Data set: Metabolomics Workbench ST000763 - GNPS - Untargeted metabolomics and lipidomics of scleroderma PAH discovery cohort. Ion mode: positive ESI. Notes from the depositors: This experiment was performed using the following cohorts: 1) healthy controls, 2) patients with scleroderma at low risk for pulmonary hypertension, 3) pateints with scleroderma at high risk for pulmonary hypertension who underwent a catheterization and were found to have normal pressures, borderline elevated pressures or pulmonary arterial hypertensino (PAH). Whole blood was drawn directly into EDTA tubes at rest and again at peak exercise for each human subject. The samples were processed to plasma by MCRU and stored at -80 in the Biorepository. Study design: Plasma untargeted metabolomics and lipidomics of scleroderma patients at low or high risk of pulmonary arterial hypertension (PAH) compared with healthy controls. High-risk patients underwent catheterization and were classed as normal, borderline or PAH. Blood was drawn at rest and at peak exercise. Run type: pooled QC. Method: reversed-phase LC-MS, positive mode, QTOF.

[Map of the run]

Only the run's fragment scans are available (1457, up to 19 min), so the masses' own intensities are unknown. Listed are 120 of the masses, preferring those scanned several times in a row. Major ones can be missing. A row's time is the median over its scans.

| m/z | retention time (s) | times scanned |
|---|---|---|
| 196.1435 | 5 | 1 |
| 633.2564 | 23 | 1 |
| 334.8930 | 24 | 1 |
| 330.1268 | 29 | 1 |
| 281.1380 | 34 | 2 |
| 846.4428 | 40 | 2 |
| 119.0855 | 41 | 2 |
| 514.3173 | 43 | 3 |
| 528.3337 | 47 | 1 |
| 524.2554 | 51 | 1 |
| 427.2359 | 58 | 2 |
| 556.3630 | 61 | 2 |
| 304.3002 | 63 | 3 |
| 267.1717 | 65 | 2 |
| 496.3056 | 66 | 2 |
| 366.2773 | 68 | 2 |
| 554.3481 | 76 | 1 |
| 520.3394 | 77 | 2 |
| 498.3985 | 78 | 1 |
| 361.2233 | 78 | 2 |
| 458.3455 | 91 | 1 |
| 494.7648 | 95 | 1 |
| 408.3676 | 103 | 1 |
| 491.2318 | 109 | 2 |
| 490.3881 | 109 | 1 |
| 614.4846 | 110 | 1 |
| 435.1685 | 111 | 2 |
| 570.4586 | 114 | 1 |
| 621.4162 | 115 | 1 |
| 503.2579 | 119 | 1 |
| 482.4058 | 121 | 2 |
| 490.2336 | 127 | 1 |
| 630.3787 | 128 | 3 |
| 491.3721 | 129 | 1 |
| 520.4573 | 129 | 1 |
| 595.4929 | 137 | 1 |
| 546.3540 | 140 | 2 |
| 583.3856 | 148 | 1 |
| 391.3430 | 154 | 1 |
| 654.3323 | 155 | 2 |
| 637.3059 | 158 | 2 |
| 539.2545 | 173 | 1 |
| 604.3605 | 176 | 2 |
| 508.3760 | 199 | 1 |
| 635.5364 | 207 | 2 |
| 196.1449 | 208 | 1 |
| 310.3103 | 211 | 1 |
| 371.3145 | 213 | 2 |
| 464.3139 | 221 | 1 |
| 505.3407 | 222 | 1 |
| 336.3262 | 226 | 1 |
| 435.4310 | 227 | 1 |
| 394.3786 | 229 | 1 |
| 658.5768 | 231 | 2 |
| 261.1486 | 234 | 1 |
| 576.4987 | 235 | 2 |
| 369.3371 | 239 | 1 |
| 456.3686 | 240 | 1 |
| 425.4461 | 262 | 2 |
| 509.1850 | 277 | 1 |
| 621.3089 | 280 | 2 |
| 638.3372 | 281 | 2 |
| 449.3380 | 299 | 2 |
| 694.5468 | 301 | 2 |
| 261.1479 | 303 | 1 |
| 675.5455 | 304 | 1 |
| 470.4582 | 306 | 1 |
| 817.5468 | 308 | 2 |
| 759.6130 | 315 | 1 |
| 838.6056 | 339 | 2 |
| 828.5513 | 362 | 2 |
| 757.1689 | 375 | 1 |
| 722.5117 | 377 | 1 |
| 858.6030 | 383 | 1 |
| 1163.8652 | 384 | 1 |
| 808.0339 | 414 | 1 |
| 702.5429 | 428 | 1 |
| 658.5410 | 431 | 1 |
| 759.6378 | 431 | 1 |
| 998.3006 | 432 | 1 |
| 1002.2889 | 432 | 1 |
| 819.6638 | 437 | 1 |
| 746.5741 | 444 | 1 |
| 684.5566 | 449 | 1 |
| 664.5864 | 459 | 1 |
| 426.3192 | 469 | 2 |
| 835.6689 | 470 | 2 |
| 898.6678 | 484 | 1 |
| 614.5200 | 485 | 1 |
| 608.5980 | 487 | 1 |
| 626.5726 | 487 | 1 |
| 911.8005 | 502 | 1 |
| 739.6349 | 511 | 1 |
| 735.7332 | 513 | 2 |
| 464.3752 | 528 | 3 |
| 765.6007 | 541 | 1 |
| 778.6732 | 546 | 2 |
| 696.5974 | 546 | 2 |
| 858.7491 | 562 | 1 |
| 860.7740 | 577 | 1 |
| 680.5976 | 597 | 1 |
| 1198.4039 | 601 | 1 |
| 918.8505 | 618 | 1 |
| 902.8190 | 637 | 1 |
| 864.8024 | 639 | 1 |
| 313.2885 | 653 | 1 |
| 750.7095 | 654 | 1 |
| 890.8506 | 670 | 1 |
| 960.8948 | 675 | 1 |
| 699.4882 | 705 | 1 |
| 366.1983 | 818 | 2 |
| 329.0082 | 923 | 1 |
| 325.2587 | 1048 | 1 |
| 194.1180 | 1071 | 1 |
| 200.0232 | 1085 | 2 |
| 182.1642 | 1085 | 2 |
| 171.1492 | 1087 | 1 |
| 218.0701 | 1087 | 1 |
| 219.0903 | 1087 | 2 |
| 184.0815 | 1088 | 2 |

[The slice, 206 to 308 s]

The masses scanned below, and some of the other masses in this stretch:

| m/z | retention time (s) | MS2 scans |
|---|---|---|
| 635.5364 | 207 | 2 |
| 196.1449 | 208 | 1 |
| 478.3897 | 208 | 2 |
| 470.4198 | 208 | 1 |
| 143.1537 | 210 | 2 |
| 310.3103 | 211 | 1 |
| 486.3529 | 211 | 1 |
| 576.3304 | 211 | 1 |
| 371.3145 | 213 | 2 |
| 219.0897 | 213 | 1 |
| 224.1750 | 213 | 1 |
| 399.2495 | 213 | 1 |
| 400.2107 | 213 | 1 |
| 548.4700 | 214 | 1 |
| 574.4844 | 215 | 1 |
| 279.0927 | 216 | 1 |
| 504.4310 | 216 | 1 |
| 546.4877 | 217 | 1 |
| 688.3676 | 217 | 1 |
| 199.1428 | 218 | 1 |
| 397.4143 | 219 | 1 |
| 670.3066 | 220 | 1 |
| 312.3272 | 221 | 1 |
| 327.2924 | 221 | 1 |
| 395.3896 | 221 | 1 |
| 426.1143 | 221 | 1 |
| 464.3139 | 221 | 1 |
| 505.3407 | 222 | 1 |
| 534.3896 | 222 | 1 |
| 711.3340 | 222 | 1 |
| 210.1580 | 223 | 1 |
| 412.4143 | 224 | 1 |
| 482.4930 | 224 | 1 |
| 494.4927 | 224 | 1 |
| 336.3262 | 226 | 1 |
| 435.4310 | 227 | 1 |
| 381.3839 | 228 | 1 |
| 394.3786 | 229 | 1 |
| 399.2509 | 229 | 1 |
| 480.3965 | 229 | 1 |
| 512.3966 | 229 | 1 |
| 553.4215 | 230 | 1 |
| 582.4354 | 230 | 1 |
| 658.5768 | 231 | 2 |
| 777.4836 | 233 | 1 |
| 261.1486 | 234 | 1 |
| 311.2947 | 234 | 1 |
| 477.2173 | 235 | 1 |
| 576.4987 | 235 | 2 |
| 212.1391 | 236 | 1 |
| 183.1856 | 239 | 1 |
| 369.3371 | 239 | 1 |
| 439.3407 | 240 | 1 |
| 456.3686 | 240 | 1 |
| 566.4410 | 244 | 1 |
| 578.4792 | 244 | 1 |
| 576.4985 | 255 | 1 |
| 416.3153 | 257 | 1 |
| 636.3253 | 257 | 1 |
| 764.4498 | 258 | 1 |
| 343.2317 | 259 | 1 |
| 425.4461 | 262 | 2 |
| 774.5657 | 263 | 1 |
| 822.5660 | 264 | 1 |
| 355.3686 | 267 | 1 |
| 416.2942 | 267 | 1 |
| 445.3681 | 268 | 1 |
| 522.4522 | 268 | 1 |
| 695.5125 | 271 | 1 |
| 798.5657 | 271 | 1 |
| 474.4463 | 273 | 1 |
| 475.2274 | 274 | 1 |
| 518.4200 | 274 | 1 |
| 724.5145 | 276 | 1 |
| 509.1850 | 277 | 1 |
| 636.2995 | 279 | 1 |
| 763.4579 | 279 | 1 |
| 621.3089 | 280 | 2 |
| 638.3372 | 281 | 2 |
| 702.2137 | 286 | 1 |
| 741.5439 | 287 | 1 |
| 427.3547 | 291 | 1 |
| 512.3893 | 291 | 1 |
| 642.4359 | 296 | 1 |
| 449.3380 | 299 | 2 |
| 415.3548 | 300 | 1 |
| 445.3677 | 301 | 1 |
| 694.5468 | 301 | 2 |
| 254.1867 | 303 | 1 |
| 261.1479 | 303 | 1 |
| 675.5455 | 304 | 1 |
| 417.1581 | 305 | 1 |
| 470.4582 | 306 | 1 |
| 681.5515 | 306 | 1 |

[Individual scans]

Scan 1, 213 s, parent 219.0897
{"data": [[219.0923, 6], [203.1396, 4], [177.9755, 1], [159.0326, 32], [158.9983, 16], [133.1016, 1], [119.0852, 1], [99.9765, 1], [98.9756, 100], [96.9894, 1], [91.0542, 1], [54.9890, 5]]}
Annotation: Likely metal adduct ion.

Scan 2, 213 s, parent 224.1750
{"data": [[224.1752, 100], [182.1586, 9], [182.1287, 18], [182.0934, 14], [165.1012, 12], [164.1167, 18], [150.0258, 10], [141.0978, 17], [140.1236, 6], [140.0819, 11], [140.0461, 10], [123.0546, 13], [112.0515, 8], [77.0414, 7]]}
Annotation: Precursor loses C3H6 to 182.1287, C3H9N to 165.1012.

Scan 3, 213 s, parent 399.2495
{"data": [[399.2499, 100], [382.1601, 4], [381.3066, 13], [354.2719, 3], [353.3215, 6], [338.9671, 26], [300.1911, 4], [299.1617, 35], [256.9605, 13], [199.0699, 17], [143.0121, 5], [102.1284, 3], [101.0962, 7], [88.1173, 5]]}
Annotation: [M+H]+ of C18H39O7P, probably Tri(butoxyethyl)phosphate, CCCCOCCOP(=O)(OCCOCCCC)OCCOCCCC.

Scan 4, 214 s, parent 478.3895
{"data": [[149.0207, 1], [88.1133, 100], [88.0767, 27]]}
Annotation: The ion is C29H52NO4+. This scan alone may not settle the call.

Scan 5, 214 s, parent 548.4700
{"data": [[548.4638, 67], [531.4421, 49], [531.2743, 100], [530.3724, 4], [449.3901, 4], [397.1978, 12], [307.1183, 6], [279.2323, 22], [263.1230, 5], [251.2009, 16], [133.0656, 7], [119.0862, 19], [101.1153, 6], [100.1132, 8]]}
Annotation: Precursor loses NH3 to 531.4421. Small ions: 119.0862 C9H11+, 100.1132 C6H14N+.

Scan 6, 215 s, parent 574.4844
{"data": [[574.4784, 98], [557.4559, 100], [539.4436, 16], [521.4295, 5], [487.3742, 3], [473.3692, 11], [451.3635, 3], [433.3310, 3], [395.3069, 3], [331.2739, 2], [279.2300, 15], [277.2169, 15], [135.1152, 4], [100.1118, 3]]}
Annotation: Precursor loses NH3 to 557.4559. Candidate ion formulas, none certain: C36H64NO4+, score 0.86. If right, neutral C36H60O4, [M+NH4]+. Assuming C36H64NO4+: assigned ions: 557.4559 C36H61O4+, 539.4436 C36H59O3+, 277.2169 C18H29O2+.

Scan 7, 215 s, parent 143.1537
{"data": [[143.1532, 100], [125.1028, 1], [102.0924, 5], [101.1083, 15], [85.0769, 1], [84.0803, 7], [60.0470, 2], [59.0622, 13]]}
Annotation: C8H19N2+; most likely C8H18N2 as [M+H]+. No structure assigned. Likely class: Organonitrogen compounds.
Fragment ions: 84.0803 = C5H10N+ (C3H9N lost); 101.1083 = C5H13N2+ (C3H6 lost); 143.1532 = precursor
Possible structures for C8H18N2 [M+H]+ (probability): N,N'-di(propan-2-yl)ethene-1,2-diamine, CC(C)NC=CNC(C)C, p=0.06; N,N'-di(propan-2-yl)ethanimidamide, CC(=NC(C)C)NC(C)C, p=0.06; other, p=0.88

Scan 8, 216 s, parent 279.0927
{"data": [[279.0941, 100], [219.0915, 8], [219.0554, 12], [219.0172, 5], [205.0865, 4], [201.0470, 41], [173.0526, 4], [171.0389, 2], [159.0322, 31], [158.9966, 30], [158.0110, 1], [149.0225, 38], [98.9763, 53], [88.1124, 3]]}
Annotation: The ion is C18H16OP+. Some main peaks are unassigned, so the spectrum may be mixed.

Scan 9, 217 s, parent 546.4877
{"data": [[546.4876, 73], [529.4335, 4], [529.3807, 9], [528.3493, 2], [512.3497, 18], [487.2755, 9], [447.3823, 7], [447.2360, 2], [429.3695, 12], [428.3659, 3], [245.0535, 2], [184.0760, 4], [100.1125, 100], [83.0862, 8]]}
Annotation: Candidate ion formulas, none certain: C35H64NO3+, score 0.55. If right, neutral C35H63NO3, [M+H]+. Assuming C35H64NO3+: assigned product ions: 447.3823 C29H51O3+, 100.1125 C6H14N+, 83.0862 C6H11+.

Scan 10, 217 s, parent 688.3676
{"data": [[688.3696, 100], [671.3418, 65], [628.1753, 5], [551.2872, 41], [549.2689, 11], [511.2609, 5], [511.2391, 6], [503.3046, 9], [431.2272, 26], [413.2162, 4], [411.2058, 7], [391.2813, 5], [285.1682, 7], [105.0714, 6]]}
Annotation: Precursor loses NH3 to 671.3418.

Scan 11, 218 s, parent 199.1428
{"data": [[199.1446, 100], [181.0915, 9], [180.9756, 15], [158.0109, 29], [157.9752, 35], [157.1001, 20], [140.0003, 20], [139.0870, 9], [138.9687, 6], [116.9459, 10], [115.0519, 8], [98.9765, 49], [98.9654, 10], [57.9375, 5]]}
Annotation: Small ions: 139.0870 C7H11N2O+.

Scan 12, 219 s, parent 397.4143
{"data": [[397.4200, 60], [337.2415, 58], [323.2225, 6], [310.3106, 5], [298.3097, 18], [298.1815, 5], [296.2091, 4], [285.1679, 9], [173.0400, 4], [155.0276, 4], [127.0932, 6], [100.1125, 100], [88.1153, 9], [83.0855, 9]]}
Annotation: Small ions: 100.1125 C6H14N+, 83.0855 C6H11+.

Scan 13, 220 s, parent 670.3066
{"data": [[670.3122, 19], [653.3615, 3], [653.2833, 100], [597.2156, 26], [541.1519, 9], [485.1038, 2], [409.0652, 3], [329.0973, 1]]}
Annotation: Unknown.

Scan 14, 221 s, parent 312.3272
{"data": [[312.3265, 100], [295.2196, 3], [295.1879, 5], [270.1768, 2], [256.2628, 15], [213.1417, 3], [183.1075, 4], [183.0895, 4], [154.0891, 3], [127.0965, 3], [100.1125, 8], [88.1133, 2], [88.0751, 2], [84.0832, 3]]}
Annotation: Ion formula probably C20H42NO+.

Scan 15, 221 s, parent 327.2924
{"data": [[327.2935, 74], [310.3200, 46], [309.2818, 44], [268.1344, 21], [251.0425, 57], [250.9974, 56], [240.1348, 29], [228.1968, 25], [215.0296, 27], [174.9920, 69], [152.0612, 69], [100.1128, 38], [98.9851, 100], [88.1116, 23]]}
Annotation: Precursor loses H2O to 309.2818. Small ions: 100.1128 C6H14N+, 88.1116 C5H14N+.

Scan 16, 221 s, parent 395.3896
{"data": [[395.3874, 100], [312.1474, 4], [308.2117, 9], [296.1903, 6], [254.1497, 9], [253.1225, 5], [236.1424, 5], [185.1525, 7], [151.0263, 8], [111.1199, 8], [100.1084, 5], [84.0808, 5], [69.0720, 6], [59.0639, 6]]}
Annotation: Small ions: 84.0808 C5H10N+. Often a marker: 84.0808 (lysine or pipecolate immonium); isomers are possible.

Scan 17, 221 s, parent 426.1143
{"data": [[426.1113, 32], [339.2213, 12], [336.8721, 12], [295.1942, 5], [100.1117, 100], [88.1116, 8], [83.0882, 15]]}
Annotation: Small ions: 100.1117 C6H14N+, 88.1116 C5H14N+.

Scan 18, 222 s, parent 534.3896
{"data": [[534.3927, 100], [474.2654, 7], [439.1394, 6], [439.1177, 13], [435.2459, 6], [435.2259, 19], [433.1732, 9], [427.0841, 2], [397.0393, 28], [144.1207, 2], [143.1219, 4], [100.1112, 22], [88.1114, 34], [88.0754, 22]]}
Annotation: Small ions: 100.1112 C6H14N+, 88.1114 C5H14N+, 88.0754 C4H10NO+.

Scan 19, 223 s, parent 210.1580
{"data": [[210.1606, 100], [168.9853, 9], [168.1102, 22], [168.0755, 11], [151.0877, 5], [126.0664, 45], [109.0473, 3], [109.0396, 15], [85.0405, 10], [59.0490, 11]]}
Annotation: Precursor loses C3H6 to 168.1102. Small ions: 59.0490 C3H7O+.

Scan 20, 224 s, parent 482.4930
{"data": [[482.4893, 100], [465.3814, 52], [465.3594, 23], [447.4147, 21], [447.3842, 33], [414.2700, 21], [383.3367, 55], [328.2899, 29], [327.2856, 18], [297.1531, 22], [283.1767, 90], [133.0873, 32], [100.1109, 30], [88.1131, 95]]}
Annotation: Small ions: 88.1131 C5H14N+.

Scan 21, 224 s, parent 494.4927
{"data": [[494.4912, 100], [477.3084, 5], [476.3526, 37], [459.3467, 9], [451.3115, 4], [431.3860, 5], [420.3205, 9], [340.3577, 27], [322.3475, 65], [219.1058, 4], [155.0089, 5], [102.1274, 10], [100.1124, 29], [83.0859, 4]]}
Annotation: Ion formula probably C32H64NO2+.
Fragment ions: 83.0859 = C6H11+; 100.1124 = C6H14N+; 102.1274 = C6H16N+; 322.3475 = C22H44N+ (C10H20O2 lost); 340.3577 = C22H46NO+ (C10H18O lost); 494.4912 = precursor

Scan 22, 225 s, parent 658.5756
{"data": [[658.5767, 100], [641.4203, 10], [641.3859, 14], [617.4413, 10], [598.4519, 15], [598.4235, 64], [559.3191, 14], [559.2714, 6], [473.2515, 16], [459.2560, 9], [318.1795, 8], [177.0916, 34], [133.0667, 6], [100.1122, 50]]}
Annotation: Small ions: 100.1122 C6H14N+.

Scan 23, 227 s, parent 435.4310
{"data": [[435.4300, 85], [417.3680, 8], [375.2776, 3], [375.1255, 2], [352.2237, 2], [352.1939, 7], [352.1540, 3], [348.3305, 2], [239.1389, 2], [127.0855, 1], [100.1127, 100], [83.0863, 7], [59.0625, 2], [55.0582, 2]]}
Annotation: Ion formula probably C28H55N2O+. This scan alone may not settle the call.
Fragment ions: 83.0863 = C6H11+; 100.1127 = C6H14N+; 435.4300 = precursor

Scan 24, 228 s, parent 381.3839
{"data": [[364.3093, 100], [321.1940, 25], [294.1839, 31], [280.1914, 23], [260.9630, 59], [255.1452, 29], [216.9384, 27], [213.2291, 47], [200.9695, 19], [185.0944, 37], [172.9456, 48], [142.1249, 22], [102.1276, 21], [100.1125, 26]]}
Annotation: Small ions: 102.1276 C6H16N+, 100.1125 C6H14N+.

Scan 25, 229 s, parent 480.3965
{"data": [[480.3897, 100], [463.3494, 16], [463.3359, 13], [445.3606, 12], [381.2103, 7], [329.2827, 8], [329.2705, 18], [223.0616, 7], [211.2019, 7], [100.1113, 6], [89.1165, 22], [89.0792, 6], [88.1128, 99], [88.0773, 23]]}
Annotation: Precursor loses H2O + NH3 to 445.3606. Small ions: 100.1113 C6H14N+, 88.1128 C5H14N+. Candidate ion formulas, none certain: C31H50N3O+, score 0.49.

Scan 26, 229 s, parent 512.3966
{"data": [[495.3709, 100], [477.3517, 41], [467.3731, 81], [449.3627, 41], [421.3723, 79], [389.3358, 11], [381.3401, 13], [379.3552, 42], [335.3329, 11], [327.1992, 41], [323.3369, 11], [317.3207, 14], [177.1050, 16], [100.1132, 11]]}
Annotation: Precursor loses NH3 to 495.3709, CH3NO to 467.3731. Small ions: 100.1132 C6H14N+.

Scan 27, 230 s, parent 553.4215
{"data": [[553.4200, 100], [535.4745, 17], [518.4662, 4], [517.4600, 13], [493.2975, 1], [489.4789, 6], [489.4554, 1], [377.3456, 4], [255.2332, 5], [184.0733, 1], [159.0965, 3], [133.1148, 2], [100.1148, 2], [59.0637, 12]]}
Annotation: Ion formula probably C31H57N2O6+. This ion alone may not settle the call.

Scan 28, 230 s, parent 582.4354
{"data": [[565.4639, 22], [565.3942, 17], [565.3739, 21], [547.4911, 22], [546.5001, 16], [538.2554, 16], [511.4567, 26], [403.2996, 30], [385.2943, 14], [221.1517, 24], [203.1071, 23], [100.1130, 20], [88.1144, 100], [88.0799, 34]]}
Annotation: Small ions: 100.1130 C6H14N+.

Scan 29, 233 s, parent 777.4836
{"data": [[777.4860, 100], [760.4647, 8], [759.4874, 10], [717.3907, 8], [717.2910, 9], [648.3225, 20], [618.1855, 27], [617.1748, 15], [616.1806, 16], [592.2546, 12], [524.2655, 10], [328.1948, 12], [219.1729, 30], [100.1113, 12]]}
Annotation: Small ions: 100.1113 C6H14N+.

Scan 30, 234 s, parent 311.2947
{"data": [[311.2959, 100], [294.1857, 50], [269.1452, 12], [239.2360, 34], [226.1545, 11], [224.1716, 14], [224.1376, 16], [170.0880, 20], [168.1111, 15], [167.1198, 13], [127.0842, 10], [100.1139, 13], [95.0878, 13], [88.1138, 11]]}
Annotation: Ion formula probably C20H39O2+.

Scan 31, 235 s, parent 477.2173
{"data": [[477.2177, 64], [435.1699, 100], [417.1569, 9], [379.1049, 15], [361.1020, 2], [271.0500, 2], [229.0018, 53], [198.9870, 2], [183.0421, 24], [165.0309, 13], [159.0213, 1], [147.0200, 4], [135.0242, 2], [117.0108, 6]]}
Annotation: Ion formula probably C22H39O7P2+. Likely class: Benzene and substituted derivatives.
Fragment ions: 147.0200 = C5H8O3P+; 165.0309 = C5H10O4P+; 229.0018 = C5H11O6P2+; 435.1699 = C19H33O7P2+ (C3H6 lost); 477.2177 = precursor

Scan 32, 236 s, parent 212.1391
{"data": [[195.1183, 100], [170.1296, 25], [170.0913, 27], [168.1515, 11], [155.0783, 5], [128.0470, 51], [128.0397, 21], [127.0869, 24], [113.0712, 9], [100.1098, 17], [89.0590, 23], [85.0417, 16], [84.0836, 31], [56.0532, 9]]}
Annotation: Precursor loses C3H6 to 170.0913. Small ions: 113.0712 C5H9N2O+, 89.0590 C4H9O2+. Often a marker: 89.0590 (polyethylene glycol unit); isomers are possible.

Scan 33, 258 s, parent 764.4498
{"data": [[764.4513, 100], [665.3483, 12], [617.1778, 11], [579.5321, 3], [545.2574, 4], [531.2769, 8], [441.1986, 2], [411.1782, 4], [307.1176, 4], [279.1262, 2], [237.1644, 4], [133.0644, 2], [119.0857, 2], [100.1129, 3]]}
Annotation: Small ions: 119.0857 C9H11+, 100.1129 C6H14N+.

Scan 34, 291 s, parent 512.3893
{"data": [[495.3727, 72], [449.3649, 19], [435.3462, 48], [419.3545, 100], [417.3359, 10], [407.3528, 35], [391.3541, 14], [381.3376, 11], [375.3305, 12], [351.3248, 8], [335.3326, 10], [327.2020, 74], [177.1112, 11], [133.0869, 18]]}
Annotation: Small ions: 133.0869 C6H13O3+. Often a marker: 133.0869 (polyethylene glycol unit); isomers are possible.

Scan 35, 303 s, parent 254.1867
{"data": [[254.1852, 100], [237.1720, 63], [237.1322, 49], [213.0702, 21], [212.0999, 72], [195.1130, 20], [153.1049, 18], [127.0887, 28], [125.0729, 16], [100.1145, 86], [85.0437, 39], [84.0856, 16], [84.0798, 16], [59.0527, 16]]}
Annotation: Precursor loses C3H9N to 195.1130.

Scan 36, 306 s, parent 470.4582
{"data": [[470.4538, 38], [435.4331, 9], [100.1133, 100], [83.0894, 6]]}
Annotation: Ion formula probably C29H60NO3+.

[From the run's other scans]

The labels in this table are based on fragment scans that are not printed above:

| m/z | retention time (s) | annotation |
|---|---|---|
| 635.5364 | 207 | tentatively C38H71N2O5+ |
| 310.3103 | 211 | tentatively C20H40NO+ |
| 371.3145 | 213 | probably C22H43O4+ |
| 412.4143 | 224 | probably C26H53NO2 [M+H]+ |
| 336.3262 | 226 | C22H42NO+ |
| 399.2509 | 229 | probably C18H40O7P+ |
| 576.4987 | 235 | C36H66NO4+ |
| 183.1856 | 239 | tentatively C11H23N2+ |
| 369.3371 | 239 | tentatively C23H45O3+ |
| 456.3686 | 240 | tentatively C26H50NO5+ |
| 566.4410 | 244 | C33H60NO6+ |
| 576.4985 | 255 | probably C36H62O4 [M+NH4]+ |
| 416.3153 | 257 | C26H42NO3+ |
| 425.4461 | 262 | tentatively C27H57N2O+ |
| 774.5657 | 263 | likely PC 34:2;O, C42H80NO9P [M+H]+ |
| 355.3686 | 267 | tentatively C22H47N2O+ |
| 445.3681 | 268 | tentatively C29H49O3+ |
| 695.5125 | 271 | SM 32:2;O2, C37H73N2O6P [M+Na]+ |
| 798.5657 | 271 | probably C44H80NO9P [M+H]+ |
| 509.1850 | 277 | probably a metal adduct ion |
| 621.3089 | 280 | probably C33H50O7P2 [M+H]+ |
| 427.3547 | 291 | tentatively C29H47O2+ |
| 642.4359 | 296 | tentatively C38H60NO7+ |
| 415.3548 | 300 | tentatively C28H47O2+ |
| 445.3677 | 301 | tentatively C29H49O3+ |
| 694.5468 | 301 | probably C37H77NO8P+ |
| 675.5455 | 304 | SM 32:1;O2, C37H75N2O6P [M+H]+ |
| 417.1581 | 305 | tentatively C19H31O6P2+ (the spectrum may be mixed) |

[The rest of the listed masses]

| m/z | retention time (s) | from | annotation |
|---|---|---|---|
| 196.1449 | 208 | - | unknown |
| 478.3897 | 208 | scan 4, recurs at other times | probably C29H52NO4+ (perhaps background, or a peak's tail) |
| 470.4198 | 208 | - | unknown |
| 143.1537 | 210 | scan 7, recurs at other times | probably C8H18N2 [M+H]+ (perhaps background, or a peak's tail) |
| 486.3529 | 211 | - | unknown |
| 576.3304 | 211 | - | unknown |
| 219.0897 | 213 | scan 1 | probably a metal adduct ion |
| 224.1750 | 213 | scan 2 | unknown |
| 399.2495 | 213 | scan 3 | likely Tri(butoxyethyl)phosphate, C18H39O7P [M+H]+, usually a lab contaminant |
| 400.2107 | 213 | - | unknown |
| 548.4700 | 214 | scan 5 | unknown |
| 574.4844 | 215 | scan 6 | unknown |
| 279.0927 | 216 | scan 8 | probably C18H16OP+ (the spectrum may be mixed) |
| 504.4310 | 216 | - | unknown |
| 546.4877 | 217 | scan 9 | unknown |
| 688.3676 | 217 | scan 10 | unknown |
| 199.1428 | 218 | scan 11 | unknown |
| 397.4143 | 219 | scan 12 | unknown |
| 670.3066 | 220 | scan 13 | unknown |
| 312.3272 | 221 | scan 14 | tentatively C20H42NO+ |
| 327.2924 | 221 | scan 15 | unknown |
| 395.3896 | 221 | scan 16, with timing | probably [M+H-NH3]+ of the molecule that gives 412.4143 (C26H53NO2) |
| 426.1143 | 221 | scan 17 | unknown |
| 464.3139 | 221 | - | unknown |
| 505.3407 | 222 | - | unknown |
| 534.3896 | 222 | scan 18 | unknown |
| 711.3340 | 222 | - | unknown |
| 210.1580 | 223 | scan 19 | unknown |
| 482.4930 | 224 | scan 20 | unknown |
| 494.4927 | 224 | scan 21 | tentatively C32H64NO2+ |
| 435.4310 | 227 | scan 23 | tentatively C28H55N2O+ |
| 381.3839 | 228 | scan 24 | unknown |
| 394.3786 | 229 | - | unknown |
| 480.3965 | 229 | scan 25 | unknown |
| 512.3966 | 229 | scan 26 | unknown |
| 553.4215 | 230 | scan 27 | tentatively C31H57N2O6+ |
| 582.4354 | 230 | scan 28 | unknown |
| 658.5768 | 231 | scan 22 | unknown |
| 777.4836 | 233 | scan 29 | unknown |
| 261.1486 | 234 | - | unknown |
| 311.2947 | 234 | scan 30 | tentatively C20H39O2+ |
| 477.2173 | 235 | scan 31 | tentatively C22H39O7P2+ |
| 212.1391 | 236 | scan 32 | unknown |
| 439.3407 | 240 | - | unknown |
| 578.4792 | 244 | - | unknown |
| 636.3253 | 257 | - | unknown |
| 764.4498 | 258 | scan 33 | unknown |
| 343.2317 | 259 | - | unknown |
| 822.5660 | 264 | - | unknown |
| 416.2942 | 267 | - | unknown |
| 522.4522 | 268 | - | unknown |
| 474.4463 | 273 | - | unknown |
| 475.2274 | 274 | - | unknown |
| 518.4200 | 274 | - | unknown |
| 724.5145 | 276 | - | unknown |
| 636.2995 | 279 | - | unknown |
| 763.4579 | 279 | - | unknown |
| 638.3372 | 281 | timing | probably [M+NH4]+ of the molecule that gives 621.3089 (C33H50O7P2) |
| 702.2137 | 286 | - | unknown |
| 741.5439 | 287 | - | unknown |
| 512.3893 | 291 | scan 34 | unknown |
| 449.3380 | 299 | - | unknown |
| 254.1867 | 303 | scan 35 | unknown |
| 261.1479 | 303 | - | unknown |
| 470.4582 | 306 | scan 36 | tentatively C29H60NO3+ |
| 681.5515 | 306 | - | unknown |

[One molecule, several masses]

- At 224 s, 2 masses probably come from one molecule, C26H53NO2: 412.4143 [M+H]+ and 395.3896 [M+H-NH3]+.
- At 280 s, 2 masses probably come from one molecule, C33H50O7P2: 621.3089 [M+H]+ and 638.3372 [M+NH4]+.